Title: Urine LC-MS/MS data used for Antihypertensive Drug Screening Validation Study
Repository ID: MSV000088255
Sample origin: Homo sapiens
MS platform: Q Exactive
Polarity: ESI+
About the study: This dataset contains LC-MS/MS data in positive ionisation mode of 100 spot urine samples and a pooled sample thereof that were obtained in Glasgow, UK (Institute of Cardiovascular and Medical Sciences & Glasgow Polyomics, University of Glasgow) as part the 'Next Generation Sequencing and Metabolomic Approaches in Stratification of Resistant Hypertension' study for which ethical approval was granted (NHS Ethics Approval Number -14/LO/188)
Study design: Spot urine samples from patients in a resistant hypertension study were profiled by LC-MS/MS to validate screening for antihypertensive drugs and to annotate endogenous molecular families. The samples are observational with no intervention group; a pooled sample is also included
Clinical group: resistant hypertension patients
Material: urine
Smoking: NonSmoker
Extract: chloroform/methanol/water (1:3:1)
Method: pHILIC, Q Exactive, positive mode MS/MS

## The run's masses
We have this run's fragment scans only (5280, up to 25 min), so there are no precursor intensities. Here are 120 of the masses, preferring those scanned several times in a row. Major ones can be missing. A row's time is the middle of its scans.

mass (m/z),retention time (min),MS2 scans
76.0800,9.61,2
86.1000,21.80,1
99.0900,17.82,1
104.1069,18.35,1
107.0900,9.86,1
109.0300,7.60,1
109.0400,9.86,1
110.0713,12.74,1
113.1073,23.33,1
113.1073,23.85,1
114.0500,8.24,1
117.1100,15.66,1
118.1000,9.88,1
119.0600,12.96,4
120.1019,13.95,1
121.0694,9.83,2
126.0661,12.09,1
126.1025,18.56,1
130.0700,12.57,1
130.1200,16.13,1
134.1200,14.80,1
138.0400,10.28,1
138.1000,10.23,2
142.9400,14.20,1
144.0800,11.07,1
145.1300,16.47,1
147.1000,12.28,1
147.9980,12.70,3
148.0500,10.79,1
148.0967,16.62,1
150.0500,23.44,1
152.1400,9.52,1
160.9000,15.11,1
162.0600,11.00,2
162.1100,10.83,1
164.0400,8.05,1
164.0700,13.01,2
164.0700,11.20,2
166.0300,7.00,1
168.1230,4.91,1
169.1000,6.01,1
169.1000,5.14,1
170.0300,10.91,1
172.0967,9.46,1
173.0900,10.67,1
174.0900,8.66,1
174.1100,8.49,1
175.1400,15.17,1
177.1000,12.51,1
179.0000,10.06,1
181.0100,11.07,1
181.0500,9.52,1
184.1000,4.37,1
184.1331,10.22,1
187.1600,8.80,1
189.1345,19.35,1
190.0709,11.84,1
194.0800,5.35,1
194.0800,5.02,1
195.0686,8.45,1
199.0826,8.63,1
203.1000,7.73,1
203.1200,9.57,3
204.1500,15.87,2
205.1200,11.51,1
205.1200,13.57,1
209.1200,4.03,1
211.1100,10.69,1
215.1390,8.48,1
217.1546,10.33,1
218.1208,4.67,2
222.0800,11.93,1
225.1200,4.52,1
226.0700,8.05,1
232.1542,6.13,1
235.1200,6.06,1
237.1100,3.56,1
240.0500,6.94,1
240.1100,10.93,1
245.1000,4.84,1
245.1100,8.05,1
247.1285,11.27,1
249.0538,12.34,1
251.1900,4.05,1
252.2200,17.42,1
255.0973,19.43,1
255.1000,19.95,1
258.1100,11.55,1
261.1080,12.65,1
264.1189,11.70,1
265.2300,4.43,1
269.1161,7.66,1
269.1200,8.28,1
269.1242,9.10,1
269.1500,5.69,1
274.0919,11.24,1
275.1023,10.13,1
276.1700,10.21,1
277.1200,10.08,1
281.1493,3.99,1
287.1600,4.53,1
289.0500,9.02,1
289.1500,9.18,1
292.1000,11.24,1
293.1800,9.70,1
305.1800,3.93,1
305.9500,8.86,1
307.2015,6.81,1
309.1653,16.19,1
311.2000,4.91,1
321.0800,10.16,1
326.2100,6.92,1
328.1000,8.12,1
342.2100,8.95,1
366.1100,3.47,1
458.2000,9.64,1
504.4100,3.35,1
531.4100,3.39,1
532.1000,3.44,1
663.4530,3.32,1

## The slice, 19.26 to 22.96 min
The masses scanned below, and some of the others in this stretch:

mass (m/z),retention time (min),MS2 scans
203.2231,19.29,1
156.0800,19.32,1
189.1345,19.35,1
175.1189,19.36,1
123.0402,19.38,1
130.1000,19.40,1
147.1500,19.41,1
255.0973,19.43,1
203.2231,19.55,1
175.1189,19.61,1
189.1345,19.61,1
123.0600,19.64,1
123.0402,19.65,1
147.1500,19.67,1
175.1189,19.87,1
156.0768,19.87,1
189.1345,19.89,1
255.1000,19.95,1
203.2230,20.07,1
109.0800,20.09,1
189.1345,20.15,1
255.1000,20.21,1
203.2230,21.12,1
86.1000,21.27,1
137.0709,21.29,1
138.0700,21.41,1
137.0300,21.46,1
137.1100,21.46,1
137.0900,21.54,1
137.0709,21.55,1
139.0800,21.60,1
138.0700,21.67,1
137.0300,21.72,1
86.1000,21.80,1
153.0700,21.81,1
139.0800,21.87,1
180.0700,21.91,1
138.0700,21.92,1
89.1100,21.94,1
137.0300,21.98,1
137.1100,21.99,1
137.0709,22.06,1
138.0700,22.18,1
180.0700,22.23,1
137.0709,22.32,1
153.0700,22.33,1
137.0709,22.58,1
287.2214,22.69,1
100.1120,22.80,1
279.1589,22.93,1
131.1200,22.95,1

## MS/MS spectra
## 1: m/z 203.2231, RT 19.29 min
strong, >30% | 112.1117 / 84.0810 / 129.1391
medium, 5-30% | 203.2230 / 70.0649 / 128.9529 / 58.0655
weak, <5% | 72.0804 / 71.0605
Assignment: Spermine, C10H26N4, [M+H]+, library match (level 2). SMILES NCCCNCCCCNCCCN.
Annotated peaks: m/z 203.2230 precursor; m/z 129.1391 C7H17N2+ (*CCCCNCCCN); m/z 84.0810 C5H10N+; m/z 72.0804 C4H10N+; m/z 70.0649 C4H8N+; m/z 58.0655 C3H8N+

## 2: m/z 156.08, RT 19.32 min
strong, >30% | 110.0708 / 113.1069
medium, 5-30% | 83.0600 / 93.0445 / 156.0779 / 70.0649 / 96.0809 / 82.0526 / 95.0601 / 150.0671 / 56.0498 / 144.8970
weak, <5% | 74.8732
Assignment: Fragments with one fitting formula: 56.0498 C3H6N+.

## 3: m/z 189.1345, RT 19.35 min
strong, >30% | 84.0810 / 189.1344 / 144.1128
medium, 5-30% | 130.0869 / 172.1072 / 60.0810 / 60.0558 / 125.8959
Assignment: [M+H]+, C7H16N4O2, N=C(N)NCCCCC(N)C(=O)O, Homoarginine [level 2].
Annotated peaks: m/z 189.1344 precursor; m/z 172.1072 C7H14N3O2+; m/z 144.1128 C6H14N3O+; m/z 130.0869 C6H12NO2+ (*CCCCC(N)C(=O)O); m/z 84.0810 C5H10N+

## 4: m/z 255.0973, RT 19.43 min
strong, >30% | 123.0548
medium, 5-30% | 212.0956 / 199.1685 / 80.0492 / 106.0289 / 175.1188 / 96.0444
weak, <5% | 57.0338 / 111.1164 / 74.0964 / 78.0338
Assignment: C11H15N2O5, [M]+: Nicotinamide riboside or an isomer (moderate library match). NC(=O)c1ccc[n+](C2OC(CO)C(O)C2O)c1.
Annotated peaks: m/z 123.0548 C6H7N2O+; m/z 106.0289 C6H4NO+; m/z 96.0444 C5H6NO+; m/z 80.0492 C5H6N+; m/z 78.0338 C5H4N+; m/z 57.0338 C3H5O+

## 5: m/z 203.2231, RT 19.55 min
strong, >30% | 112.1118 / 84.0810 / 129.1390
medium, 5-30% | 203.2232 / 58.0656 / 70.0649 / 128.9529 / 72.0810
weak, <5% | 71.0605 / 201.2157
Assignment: [M+H]+ of Spermine (C10H26N4); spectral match. NCCCNCCCCNCCCN.
Annotated peaks: m/z 129.1390 C7H17N2+ (*CCCCNCCCN); m/z 84.0810 C5H10N+; m/z 72.0810 C4H10N+; m/z 70.0649 C4H8N+; m/z 58.0656 C3H8N+

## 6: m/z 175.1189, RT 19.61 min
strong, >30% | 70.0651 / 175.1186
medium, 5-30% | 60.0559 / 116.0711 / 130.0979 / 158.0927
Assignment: Putatively Arginine (C6H14N4O2, [M+H]+): N=C(N)NCCCC(N)C(=O)O.
Annotated peaks: m/z 175.1186 precursor; m/z 158.0927 C6H12N3O2+; m/z 130.0979 C5H12N3O+; m/z 116.0711 C5H10NO2+ (*CCCC(N)C(=O)O); m/z 70.0651 C4H8N+

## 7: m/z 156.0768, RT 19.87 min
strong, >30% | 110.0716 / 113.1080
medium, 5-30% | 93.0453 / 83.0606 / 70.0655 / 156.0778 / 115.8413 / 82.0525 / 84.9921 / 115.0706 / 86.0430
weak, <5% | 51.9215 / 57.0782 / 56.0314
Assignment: Fragments with one fitting formula: 110.0716 C5H8N3+, 83.0606 C4H7N2+, 70.0655 C4H8N+. Commonly read as 110.0716 (histidine immonium), though other structures fit.

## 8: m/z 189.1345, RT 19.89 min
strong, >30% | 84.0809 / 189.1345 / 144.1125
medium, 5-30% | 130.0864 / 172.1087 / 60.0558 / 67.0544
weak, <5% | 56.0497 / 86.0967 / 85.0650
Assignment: C7H16N4O2, seen as [M+H]+. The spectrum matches Homoarginine, NC(CCCCNC(=N)N)C(=O)O (MSI level 2).
Annotated peaks: m/z 189.1345 precursor; m/z 172.1087 C7H14N3O2+; m/z 144.1125 C6H14N3O+; m/z 130.0864 C6H12NO2+ (*CCCCC(N)C(=O)O); m/z 86.0967 C5H12N+; m/z 85.0650 C5H9O+; m/z 84.0809 C5H10N+; m/z 67.0544 C5H7+; m/z 56.0497 C3H6N+

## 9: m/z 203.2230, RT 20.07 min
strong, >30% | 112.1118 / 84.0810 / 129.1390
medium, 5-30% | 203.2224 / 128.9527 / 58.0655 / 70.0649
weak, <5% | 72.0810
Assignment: Spermine, C10H26N4, [M+H]+, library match (level 2). SMILES NCCCNCCCCNCCCN.
Annotated peaks: m/z 203.2224 precursor; m/z 129.1390 C7H17N2+ (*CCCCNCCCN); m/z 84.0810 C5H10N+; m/z 72.0810 C4H10N+; m/z 70.0649 C4H8N+; m/z 58.0655 C3H8N+

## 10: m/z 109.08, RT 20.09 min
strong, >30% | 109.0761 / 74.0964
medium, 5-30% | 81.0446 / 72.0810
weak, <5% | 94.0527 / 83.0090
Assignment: Not annotated.

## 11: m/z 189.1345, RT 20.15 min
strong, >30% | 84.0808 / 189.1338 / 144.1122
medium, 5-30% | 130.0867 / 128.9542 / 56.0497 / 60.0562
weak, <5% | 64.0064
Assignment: [M+H]+, C7H16N4O2, NC(=N)NCCCCC(N)C(=O)O, Homoarginine [level 2].
Annotated peaks: m/z 189.1338 precursor; m/z 144.1122 C6H14N3O+; m/z 130.0867 C6H12NO2+ (*CCCCC(N)C(=O)O); m/z 84.0808 C5H10N+; m/z 56.0497 C3H6N+

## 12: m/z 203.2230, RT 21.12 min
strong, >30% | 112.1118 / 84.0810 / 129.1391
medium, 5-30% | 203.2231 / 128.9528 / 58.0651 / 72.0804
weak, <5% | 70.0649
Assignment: Level 2: Spermine | C10H26N4 | [M+H]+ | NCCCNCCCCNCCCN.
Annotated peaks: m/z 203.2231 precursor; m/z 129.1391 C7H17N2+ (*CCCCNCCCN); m/z 84.0810 C5H10N+; m/z 72.0804 C4H10N+; m/z 70.0649 C4H8N+; m/z 58.0651 C3H8N+

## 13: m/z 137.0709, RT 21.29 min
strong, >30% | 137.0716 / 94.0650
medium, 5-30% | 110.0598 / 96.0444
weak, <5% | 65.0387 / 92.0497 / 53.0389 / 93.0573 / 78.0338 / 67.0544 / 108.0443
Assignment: Level 2: 1-Methylnicotinamide | C7H9N2O | [M]+ | C[n+]1cccc(C(N)=O)c1.
Annotated peaks: m/z 137.0716 precursor; m/z 110.0598 C6H8NO+; m/z 108.0443 C6H6NO+; m/z 96.0444 C5H6NO+; m/z 94.0650 C6H8N+; m/z 92.0497 C6H6N+; m/z 78.0338 C5H4N+; m/z 67.0544 C5H7+; m/z 65.0387 C5H5+; m/z 53.0389 C4H5+

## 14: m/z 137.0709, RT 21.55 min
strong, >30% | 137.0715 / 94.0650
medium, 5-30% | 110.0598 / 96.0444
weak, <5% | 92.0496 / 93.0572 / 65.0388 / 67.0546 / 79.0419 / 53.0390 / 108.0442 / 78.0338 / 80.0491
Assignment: Putatively 1-Methylnicotinamide (C7H9N2O, [M]+): C[n+]1cccc(C(N)=O)c1.
Annotated peaks: m/z 137.0715 precursor; m/z 110.0598 C6H8NO+; m/z 108.0442 C6H6NO+; m/z 96.0444 C5H6NO+; m/z 94.0650 C6H8N+; m/z 92.0496 C6H6N+; m/z 80.0491 C5H6N+; m/z 78.0338 C5H4N+; m/z 67.0546 C5H7+; m/z 65.0388 C5H5+; m/z 53.0390 C4H5+

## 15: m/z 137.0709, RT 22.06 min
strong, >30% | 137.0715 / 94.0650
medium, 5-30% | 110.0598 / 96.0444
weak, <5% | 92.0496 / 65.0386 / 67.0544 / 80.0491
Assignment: 1-Methylnicotinamide, C7H9N2O, [M]+, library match (level 2). SMILES C[n+]1cccc(C(N)=O)c1.
Annotated peaks: m/z 137.0715 precursor; m/z 110.0598 C6H8NO+; m/z 96.0444 C5H6NO+; m/z 94.0650 C6H8N+; m/z 92.0496 C6H6N+; m/z 80.0491 C5H6N+; m/z 67.0544 C5H7+; m/z 65.0386 C5H5+

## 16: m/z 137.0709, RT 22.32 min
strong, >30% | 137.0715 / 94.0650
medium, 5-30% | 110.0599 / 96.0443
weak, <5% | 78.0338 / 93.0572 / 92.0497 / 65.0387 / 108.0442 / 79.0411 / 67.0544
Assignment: C7H9N2O, seen as [M]+. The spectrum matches 1-Methylnicotinamide, C[n+]1cccc(C(N)=O)c1 (MSI level 2).
Annotated peaks: m/z 137.0715 precursor; m/z 110.0599 C6H8NO+; m/z 108.0442 C6H6NO+; m/z 96.0443 C5H6NO+; m/z 94.0650 C6H8N+; m/z 92.0497 C6H6N+; m/z 78.0338 C5H4N+; m/z 67.0544 C5H7+; m/z 65.0387 C5H5+

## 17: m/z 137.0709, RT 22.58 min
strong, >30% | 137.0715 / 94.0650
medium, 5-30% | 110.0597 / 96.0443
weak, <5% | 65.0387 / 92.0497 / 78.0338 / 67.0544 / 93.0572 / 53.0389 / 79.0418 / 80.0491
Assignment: C7H9N2O, seen as [M]+. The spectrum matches 1-Methylnicotinamide, O=C(N)c1ccc[n+](C)c1 (MSI level 2).
Annotated peaks: m/z 137.0715 precursor; m/z 110.0597 C6H8NO+; m/z 96.0443 C5H6NO+; m/z 94.0650 C6H8N+; m/z 92.0497 C6H6N+; m/z 80.0491 C5H6N+; m/z 78.0338 C5H4N+; m/z 67.0544 C5H7+; m/z 65.0387 C5H5+; m/z 53.0389 C4H5+

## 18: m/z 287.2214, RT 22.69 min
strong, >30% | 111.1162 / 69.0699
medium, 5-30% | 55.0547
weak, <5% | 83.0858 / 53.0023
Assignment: Level 2: 2,2,4-Trimethyl-1,3-pentadienol diisobutyrate | C16H30O4 | [M+H]+ | CC(C)C(=O)OCC(C)(C)C(OC(=O)C(C)C)C(C)C.
Annotated peaks: m/z 111.1162 C8H15+; m/z 83.0858 C6H11+; m/z 69.0699 C5H9+; m/z 55.0547 C4H7+

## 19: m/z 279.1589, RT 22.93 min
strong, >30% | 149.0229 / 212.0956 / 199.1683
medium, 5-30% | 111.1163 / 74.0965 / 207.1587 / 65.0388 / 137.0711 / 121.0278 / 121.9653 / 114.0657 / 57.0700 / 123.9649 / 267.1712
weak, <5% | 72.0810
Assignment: Fragments with one fitting formula: 149.0229 C8H5O3+, 114.0657 C4H8N3O+, 74.0965 C4H12N+, 65.0388 C5H5+, 57.0700 C4H9+. Commonly read as 149.0229 (phthalate), though other structures fit.

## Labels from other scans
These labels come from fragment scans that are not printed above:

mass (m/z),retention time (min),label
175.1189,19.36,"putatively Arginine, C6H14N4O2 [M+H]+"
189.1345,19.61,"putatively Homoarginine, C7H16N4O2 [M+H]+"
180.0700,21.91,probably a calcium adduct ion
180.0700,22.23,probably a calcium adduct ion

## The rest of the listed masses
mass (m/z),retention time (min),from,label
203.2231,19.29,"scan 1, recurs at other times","putatively Spermine, C10H26N4 [M+H]+ (perhaps background, or a peak's tail)"
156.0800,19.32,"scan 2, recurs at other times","unassigned (perhaps background, or a peak's tail)"
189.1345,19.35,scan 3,"putatively Homoarginine, C7H16N4O2 [M+H]+"
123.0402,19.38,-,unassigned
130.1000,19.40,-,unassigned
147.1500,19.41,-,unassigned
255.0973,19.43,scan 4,"tentatively Nicotinamide riboside or an isomer, C11H15N2O5 [M]+"
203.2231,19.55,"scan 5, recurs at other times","putatively Spermine, C10H26N4 [M+H]+ (perhaps background, or a peak's tail)"
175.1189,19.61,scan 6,"putatively Arginine, C6H14N4O2 [M+H]+"
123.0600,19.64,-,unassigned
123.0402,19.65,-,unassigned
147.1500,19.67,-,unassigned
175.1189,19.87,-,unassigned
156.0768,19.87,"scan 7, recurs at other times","unassigned (perhaps background, or a peak's tail)"
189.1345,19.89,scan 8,"putatively Homoarginine, C7H16N4O2 [M+H]+"
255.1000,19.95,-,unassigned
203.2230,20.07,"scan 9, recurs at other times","putatively Spermine, C10H26N4 [M+H]+ (perhaps background, or a peak's tail)"
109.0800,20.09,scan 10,unassigned
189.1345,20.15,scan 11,"putatively Homoarginine, C7H16N4O2 [M+H]+"
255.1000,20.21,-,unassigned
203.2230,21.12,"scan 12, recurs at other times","putatively Spermine, C10H26N4 [M+H]+ (perhaps background, or a peak's tail)"
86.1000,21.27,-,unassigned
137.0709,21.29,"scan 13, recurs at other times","putatively 1-Methylnicotinamide, C7H9N2O [M]+ (perhaps background, or a peak's tail)"
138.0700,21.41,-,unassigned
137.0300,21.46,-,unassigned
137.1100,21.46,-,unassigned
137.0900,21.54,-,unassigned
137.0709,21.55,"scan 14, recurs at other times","putatively 1-Methylnicotinamide, C7H9N2O [M]+ (perhaps background, or a peak's tail)"
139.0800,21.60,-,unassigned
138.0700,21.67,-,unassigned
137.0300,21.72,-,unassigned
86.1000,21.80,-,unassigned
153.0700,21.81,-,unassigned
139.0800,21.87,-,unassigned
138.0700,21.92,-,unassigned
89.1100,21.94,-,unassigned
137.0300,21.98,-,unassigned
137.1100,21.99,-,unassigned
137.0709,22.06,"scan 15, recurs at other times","putatively 1-Methylnicotinamide, C7H9N2O [M]+ (perhaps background, or a peak's tail)"
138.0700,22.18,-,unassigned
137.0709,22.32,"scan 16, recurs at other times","putatively 1-Methylnicotinamide, C7H9N2O [M]+ (perhaps background, or a peak's tail)"
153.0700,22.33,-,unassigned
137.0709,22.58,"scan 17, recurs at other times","putatively 1-Methylnicotinamide, C7H9N2O [M]+ (perhaps background, or a peak's tail)"
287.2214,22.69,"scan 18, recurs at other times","putatively 2,2,4-Trimethyl-1,3-pentadienol diisobutyrate, C16H30O4 [M+H]+, usually a lab contaminant (perhaps background, or a peak's tail)"
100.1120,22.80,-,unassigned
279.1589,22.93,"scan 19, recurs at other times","unassigned (perhaps background, or a peak's tail)"
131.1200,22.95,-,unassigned